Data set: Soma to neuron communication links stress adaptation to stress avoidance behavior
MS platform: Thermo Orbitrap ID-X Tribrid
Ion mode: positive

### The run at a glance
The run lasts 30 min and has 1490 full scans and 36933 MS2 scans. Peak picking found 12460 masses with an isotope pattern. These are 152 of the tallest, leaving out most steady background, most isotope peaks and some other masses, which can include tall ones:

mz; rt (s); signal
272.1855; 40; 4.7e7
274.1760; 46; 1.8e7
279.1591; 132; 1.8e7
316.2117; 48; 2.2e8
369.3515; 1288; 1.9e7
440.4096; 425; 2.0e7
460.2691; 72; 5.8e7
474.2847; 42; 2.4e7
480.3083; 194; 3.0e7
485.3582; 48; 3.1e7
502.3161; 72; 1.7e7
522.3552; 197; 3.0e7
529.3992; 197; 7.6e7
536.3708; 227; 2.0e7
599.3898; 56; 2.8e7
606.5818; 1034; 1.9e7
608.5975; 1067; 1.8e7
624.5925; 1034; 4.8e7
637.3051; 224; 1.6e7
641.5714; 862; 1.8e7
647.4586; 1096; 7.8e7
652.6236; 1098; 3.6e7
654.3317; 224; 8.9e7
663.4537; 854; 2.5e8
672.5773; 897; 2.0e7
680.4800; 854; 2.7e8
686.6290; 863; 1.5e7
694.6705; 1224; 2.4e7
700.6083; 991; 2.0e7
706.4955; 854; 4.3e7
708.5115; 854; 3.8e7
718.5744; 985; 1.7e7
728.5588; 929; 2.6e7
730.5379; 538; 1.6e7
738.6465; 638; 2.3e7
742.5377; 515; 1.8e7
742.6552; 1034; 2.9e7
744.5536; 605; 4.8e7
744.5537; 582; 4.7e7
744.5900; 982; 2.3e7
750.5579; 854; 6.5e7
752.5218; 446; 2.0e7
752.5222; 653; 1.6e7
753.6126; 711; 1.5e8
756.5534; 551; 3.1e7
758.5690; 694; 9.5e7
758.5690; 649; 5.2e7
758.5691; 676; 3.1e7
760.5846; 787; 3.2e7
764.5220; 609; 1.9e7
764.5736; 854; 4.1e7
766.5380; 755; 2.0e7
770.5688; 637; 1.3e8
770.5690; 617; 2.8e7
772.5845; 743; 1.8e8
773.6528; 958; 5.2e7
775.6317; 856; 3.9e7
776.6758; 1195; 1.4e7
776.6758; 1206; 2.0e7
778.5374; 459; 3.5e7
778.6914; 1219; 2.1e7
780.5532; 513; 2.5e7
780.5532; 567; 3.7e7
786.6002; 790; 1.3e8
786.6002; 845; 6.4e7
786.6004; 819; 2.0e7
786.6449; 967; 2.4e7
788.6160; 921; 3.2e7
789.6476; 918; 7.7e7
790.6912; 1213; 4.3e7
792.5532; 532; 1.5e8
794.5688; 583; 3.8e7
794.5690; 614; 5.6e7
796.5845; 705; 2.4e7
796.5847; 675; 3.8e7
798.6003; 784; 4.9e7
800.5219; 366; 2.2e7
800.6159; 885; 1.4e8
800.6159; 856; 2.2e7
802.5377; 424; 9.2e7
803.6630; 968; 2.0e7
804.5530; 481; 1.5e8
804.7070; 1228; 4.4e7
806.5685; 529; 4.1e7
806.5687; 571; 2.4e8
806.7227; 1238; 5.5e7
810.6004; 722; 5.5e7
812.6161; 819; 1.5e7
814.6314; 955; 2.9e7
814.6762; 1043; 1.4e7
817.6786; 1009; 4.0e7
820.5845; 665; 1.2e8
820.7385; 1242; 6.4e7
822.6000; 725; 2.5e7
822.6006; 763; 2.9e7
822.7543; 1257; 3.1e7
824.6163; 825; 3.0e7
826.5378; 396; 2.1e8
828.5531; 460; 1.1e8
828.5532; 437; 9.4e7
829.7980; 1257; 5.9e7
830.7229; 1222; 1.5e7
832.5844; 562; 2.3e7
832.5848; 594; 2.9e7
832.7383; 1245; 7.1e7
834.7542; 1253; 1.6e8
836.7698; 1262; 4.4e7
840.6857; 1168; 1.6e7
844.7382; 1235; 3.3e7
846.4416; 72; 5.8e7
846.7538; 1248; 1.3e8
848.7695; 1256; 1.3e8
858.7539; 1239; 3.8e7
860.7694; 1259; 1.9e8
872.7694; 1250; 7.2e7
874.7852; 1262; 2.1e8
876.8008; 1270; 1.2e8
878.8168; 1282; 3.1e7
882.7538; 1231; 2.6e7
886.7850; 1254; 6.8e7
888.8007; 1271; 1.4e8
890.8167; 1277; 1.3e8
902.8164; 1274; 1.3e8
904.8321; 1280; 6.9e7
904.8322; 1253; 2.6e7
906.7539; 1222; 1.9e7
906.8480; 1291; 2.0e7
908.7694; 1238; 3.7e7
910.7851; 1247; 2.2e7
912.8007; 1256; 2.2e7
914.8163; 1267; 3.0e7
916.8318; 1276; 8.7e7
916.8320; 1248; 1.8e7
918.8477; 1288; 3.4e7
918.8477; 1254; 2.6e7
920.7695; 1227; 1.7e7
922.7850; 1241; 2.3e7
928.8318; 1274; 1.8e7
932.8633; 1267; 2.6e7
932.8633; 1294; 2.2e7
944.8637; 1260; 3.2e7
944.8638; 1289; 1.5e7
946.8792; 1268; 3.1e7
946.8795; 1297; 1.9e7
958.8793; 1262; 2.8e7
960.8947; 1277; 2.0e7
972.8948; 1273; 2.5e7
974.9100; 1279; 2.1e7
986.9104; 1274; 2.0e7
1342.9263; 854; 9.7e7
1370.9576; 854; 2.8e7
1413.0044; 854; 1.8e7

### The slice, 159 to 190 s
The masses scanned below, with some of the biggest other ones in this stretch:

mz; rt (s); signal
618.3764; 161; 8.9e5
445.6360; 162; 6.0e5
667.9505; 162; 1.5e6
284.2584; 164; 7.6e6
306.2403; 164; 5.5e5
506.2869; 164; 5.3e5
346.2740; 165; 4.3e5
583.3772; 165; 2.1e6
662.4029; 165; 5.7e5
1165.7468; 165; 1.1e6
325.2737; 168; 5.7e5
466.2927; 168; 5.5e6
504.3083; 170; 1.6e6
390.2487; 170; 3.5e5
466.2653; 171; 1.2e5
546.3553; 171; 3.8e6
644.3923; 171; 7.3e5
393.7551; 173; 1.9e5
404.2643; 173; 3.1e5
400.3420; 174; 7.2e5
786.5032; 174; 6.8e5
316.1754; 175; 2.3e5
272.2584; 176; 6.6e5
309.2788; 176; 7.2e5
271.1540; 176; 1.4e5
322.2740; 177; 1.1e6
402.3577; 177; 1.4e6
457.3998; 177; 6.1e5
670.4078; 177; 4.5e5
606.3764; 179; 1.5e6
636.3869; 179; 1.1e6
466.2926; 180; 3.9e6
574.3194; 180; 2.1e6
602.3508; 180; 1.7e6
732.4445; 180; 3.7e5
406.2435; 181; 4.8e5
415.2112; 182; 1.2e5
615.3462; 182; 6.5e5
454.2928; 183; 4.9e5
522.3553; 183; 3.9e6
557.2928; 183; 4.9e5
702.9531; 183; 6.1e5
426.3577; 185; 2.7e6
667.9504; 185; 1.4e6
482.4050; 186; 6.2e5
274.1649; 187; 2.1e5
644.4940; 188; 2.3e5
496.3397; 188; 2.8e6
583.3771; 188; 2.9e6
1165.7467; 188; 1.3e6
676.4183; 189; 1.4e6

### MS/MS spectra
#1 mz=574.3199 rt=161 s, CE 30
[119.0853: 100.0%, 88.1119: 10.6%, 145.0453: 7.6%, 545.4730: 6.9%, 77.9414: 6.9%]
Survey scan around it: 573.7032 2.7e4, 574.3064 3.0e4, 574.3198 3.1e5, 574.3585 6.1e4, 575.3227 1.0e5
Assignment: By mass alone: 119.0853 C9H11+, 88.1119 C5H14N+.

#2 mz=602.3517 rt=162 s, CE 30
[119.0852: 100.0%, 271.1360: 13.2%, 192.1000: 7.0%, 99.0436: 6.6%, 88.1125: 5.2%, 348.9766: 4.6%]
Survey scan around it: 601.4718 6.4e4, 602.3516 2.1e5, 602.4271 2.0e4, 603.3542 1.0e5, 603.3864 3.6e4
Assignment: By mass alone: 119.0852 C9H11+, 99.0436 C5H7O2+.

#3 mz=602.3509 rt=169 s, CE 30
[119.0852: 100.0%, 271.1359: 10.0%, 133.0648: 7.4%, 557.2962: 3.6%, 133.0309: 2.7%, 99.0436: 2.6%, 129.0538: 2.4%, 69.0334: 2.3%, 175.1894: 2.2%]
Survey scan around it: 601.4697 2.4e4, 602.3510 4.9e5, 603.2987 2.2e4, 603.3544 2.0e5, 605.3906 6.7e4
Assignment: Formula candidates: C34H52NO6S+ 0.80. Under C34H52NO6S+: assigned product ions: 271.1359 C14H23O3S+, 133.0648 C9H9O+, 119.0852 C9H11+.

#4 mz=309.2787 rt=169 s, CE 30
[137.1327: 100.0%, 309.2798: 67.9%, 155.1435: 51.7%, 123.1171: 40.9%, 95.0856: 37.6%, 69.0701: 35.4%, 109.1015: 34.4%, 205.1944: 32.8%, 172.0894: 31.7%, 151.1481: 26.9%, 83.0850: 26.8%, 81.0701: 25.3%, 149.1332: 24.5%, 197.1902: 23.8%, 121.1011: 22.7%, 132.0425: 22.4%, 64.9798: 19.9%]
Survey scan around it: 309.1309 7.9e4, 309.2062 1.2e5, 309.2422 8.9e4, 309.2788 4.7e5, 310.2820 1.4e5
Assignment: Ion formula C20H37O2+; adduct and structure open. Confidence 1.00.
Peaks:
- 69.0701 C5H9+
- 81.0701 C6H9+
- 83.0850 C6H11+
- 95.0856 C7H11+
- 109.1015 C8H13+
- 121.1011 C9H13+ (C11H24O2 lost)
- 123.1171 C9H15+ (C11H22O2 lost)
- 137.1327 C10H17+ (C10H20O2 lost)
- 149.1332 C11H17+ (C9H20O2 lost)
- 151.1481 C11H19+ (C9H18O2 lost)
- 155.1435 C10H19O+ (C10H18O lost)
- 197.1902 C13H25O+ (C7H12O lost)
- 205.1944 C15H25+ (C5H12O2 lost)
- 309.2798 C20H37O2+ precursor

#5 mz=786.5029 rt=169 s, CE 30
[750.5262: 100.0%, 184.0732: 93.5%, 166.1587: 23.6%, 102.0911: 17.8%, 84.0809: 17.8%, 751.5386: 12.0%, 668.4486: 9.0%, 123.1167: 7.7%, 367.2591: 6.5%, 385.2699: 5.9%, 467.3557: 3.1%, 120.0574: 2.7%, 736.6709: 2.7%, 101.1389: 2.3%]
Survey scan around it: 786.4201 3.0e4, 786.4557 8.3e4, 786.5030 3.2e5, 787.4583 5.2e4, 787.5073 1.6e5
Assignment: Neutral losses: HCl to 750.5262. By mass alone: 166.1587 C11H20N+, 123.1167 C9H15+, 102.0911 C5H12NO+, 84.0809 C5H10N+. Often a marker: 84.0809 (lysine or pipecolate immonium); isomers are possible.

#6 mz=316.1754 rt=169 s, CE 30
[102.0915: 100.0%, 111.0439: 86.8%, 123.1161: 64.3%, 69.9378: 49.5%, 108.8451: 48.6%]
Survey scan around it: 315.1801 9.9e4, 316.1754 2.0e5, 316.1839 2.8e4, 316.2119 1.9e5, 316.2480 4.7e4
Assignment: Ion formula probably C15H26NO6+. Confidence 0.63. The spectrum may be mixed.
Peaks:
- 102.0915 C5H12NO+
- 111.0439 C6H7O2+
- 123.1161 C9H15+ (C6H11NO6 lost)

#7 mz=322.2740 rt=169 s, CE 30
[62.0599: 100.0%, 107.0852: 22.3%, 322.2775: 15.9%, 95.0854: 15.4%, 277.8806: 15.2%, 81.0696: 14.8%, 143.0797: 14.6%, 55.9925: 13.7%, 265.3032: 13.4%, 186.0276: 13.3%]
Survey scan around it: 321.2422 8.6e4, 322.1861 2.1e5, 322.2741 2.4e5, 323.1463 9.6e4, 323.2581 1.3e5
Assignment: Tentatively the lipid NAE 18:3 (C20H35NO2, [M+H]+). Confidence 0.53. The spectrum may be mixed.
Peaks:
- 62.0599 C2H8NO+
- 81.0696 C6H9+
- 95.0854 C7H11+
- 107.0852 C8H11+

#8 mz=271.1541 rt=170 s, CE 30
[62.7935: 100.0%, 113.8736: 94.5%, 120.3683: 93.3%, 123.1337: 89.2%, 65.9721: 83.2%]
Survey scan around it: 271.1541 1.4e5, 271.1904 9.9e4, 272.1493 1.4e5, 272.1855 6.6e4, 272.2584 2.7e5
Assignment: Ion formula probably C14H23O5+. Another ion of the same compound would help confirm this. Some main peaks are unassigned, so the spectrum may be mixed. The spectrum may be mixed.

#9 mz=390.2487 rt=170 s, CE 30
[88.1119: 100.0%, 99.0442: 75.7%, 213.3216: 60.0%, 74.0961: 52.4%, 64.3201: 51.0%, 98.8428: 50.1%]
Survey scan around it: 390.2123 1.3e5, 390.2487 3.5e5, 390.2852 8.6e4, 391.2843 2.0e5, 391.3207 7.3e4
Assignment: Ion formula probably C19H36NO7+. This scan alone may not settle the call. Confidence 0.82.
Peaks:
- 74.0961 C4H12N+
- 88.1119 C5H14N+
- 99.0442 C5H7O2+

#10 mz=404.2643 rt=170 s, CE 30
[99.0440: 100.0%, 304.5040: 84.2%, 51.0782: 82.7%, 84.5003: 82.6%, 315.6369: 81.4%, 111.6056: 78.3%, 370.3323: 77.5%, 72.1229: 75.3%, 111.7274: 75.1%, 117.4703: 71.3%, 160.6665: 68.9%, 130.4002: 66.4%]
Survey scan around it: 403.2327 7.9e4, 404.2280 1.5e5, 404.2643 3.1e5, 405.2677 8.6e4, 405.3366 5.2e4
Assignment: Ion formula probably C20H38NO7+. This scan alone may not settle the call. Some main peaks are unassigned, so the spectrum may be mixed. The spectrum may be mixed.

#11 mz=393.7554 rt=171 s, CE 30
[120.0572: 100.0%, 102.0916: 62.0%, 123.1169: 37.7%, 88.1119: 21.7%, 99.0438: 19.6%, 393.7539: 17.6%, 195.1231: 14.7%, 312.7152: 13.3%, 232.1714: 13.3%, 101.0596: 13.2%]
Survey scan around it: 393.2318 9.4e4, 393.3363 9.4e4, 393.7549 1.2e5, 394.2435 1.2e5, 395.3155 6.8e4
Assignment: By mass alone: 123.1169 C9H15+, 102.0916 C5H12NO+, 101.0596 C5H9O2+, 99.0438 C5H7O2+, 88.1119 C5H14N+. The spectrum may be mixed.

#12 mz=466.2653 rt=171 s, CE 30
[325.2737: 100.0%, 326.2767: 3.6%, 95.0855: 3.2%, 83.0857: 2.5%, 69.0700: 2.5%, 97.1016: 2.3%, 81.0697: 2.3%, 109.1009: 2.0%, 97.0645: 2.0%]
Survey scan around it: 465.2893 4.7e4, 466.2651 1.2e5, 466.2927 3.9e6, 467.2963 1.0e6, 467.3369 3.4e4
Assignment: Formula candidates: C21H40NO10+ 0.56. Top candidate: [M+NH4]+ of C21H36O10. The spectrum may be mixed.

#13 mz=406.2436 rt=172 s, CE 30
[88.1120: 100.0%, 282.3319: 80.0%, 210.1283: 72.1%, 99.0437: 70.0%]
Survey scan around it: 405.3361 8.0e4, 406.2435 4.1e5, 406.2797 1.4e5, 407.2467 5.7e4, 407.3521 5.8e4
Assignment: Ion formula probably C19H36NO8+. This scan alone may not settle the call. Confidence 0.86.
Peaks:
- 88.1120 C5H14N+
- 99.0437 C5H7O2+
- 210.1283 C15H16N+

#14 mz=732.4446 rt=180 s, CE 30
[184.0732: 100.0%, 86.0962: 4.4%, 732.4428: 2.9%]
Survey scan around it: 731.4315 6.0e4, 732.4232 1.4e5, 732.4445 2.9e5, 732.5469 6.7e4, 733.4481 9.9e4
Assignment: Ion formula probably C37H67NO11P+. Confidence 0.65.
Peaks:
- 86.0962 C5H12N+
- 184.0732 C5H15NO4P+
- 732.4428 C37H67NO11P+ precursor

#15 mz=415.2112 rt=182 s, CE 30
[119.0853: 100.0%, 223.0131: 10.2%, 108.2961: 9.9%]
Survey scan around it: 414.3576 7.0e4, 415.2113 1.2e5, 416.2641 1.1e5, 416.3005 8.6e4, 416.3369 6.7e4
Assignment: Ion formula probably C24H31O6+. This scan alone may not settle the call. Confidence 0.83. The spectrum may be mixed.
Peaks:
- 119.0853 C9H11+
Possible structures (probability):
- Schizandrin, COc1cc2c(c(OC)c1OC)-c1c(cc(OC)c(OC)c1OC)CC(C)(O)C(C)C2 as [M+H-H2O]+ 0.17
- Dimethyldibenzylidene sorbitol, Cc1ccc(C2OC3COC(c4ccc(C)c(C)c4)OC3C(C(O)CO)O2)cc1C as [M+H]+ 0.04
- other 0.79

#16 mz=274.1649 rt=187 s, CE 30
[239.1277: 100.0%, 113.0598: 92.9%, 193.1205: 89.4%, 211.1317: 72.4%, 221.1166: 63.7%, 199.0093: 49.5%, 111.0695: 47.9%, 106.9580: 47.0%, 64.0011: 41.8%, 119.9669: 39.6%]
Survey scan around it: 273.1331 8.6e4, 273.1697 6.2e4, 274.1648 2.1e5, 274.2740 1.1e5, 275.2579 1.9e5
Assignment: Ion formula C13H24NO5+; adduct and structure open. This scan alone may not settle the call. Confidence 0.97.
Peaks:
- 113.0598 C6H9O2+ (C7H15NO3 lost)
- 211.1317 C12H19O3+ (CH5NO2 lost)
- 221.1166 C13H17O3+ (2 H2O + NH3 lost)
- 239.1277 C13H19O4+ (H2O + NH3 lost)

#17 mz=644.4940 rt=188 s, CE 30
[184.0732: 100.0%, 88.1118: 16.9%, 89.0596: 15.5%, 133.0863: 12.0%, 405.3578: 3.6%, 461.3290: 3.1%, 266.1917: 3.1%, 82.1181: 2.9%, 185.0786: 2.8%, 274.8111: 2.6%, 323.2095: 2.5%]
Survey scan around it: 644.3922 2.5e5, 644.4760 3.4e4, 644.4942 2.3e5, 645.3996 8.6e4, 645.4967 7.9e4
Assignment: By mass alone: 89.0596 C4H9O2+, 88.1118 C5H14N+. Often a marker: 89.0596 (polyethylene glycol unit); isomers are possible. The spectrum may be mixed.

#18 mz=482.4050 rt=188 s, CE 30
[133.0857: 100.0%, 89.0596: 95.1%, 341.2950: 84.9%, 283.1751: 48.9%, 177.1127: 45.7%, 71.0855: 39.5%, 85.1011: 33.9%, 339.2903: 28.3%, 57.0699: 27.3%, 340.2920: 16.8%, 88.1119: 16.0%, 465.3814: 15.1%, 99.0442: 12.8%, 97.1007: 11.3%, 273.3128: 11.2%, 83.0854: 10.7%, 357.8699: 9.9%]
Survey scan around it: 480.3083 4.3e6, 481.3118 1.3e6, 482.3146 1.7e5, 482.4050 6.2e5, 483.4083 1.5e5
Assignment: [M+NH4]+ of C25H52O7; a weak lead is CCCCCCCCCCCCCOCCOCCOCCOCCOCCOCCO or something close to it. Confidence 0.51. Class: Organooxygen compounds.
Peaks:
- 57.0699 C4H9+
- 71.0855 C5H11+
- 83.0854 C6H11+
- 85.1011 C6H13+
- 97.1007 C7H13+
- 99.0442 C5H7O2+
- 283.1751 C12H27O7+ (C13H29N lost)
Possible structures for C25H52O7 [M+NH4]+ (probability):
- CCCCCCCCCCCCCOCCOCCOCCOCCOCCOCCO 0.30
- CCCCCCCCCCCC(C)OCCOCCOCCOCCOCCOCCO (in silico) 0.07
- other 0.63

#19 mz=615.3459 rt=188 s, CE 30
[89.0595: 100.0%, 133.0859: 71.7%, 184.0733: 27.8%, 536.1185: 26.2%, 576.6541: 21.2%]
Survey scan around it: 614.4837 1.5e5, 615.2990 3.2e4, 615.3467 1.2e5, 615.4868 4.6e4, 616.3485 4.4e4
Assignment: By mass alone: 133.0859 C6H13O3+, 89.0595 C4H9O2+. Often a marker: 133.0859 (polyethylene glycol unit), 89.0595 (polyethylene glycol unit); isomers are possible.

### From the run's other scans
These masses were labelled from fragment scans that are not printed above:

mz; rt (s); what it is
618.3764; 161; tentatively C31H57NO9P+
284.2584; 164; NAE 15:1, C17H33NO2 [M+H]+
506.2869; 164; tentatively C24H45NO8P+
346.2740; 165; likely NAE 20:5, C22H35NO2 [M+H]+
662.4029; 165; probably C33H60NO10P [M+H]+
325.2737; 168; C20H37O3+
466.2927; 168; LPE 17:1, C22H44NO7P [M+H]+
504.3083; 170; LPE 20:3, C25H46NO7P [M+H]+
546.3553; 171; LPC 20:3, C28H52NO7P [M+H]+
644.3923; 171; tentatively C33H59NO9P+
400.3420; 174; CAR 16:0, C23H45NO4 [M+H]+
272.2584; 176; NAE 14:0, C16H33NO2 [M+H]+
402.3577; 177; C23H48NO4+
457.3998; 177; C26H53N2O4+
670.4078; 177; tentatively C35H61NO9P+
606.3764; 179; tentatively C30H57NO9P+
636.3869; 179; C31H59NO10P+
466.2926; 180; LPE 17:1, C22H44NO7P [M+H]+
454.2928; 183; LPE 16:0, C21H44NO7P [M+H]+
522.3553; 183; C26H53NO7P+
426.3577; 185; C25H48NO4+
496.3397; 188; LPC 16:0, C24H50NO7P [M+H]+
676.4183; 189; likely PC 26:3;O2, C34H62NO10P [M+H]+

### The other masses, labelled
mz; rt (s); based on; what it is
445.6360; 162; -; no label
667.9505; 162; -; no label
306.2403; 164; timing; probably [M+Na]+ of the molecule that gives 284.2584 (NAE 15:1)
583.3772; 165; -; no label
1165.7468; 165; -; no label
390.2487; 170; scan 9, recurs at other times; tentatively C19H36NO7+ (perhaps background, or a peak's tail)
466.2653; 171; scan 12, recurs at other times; no label (perhaps background, or a peak's tail)
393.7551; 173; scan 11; no label
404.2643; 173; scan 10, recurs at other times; tentatively C20H38NO7+ (the spectrum may be mixed) (perhaps background, or a peak's tail)
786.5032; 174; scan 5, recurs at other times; no label (perhaps background, or a peak's tail)
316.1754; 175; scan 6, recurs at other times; tentatively C15H26NO6+ (the spectrum may be mixed) (perhaps background, or a peak's tail)
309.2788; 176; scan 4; C20H37O2+
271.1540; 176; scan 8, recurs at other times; tentatively C14H23O5+ (the spectrum may be mixed) (perhaps background, or a peak's tail)
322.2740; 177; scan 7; tentatively NAE 18:3, C20H35NO2 [M+H]+ (the spectrum may be mixed)
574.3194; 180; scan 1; no label
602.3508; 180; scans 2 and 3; no label
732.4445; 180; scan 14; tentatively C37H67NO11P+
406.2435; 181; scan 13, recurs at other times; tentatively C19H36NO8+ (perhaps background, or a peak's tail)
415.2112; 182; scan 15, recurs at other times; tentatively C24H31O6+ (the spectrum may be mixed) (perhaps background, or a peak's tail)
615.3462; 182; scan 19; no label
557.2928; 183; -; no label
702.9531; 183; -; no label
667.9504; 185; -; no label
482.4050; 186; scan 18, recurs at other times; tentatively CCCCCCCCCCCCCOCCOCCOCCOCCOCCOCCO or an isomer, C25H52O7 [M+NH4]+, usually a lab contaminant (perhaps background, or a peak's tail)
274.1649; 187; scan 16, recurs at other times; probably C13H24NO5+ (perhaps background, or a peak's tail)
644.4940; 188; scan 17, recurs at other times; no label (perhaps background, or a peak's tail)
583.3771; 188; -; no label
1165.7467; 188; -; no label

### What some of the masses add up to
- At 164 s, 2 masses probably come from one molecule, NAE 15:1 (C17H33NO2): 284.2584 [M+H]+ and 306.2403 [M+Na]+.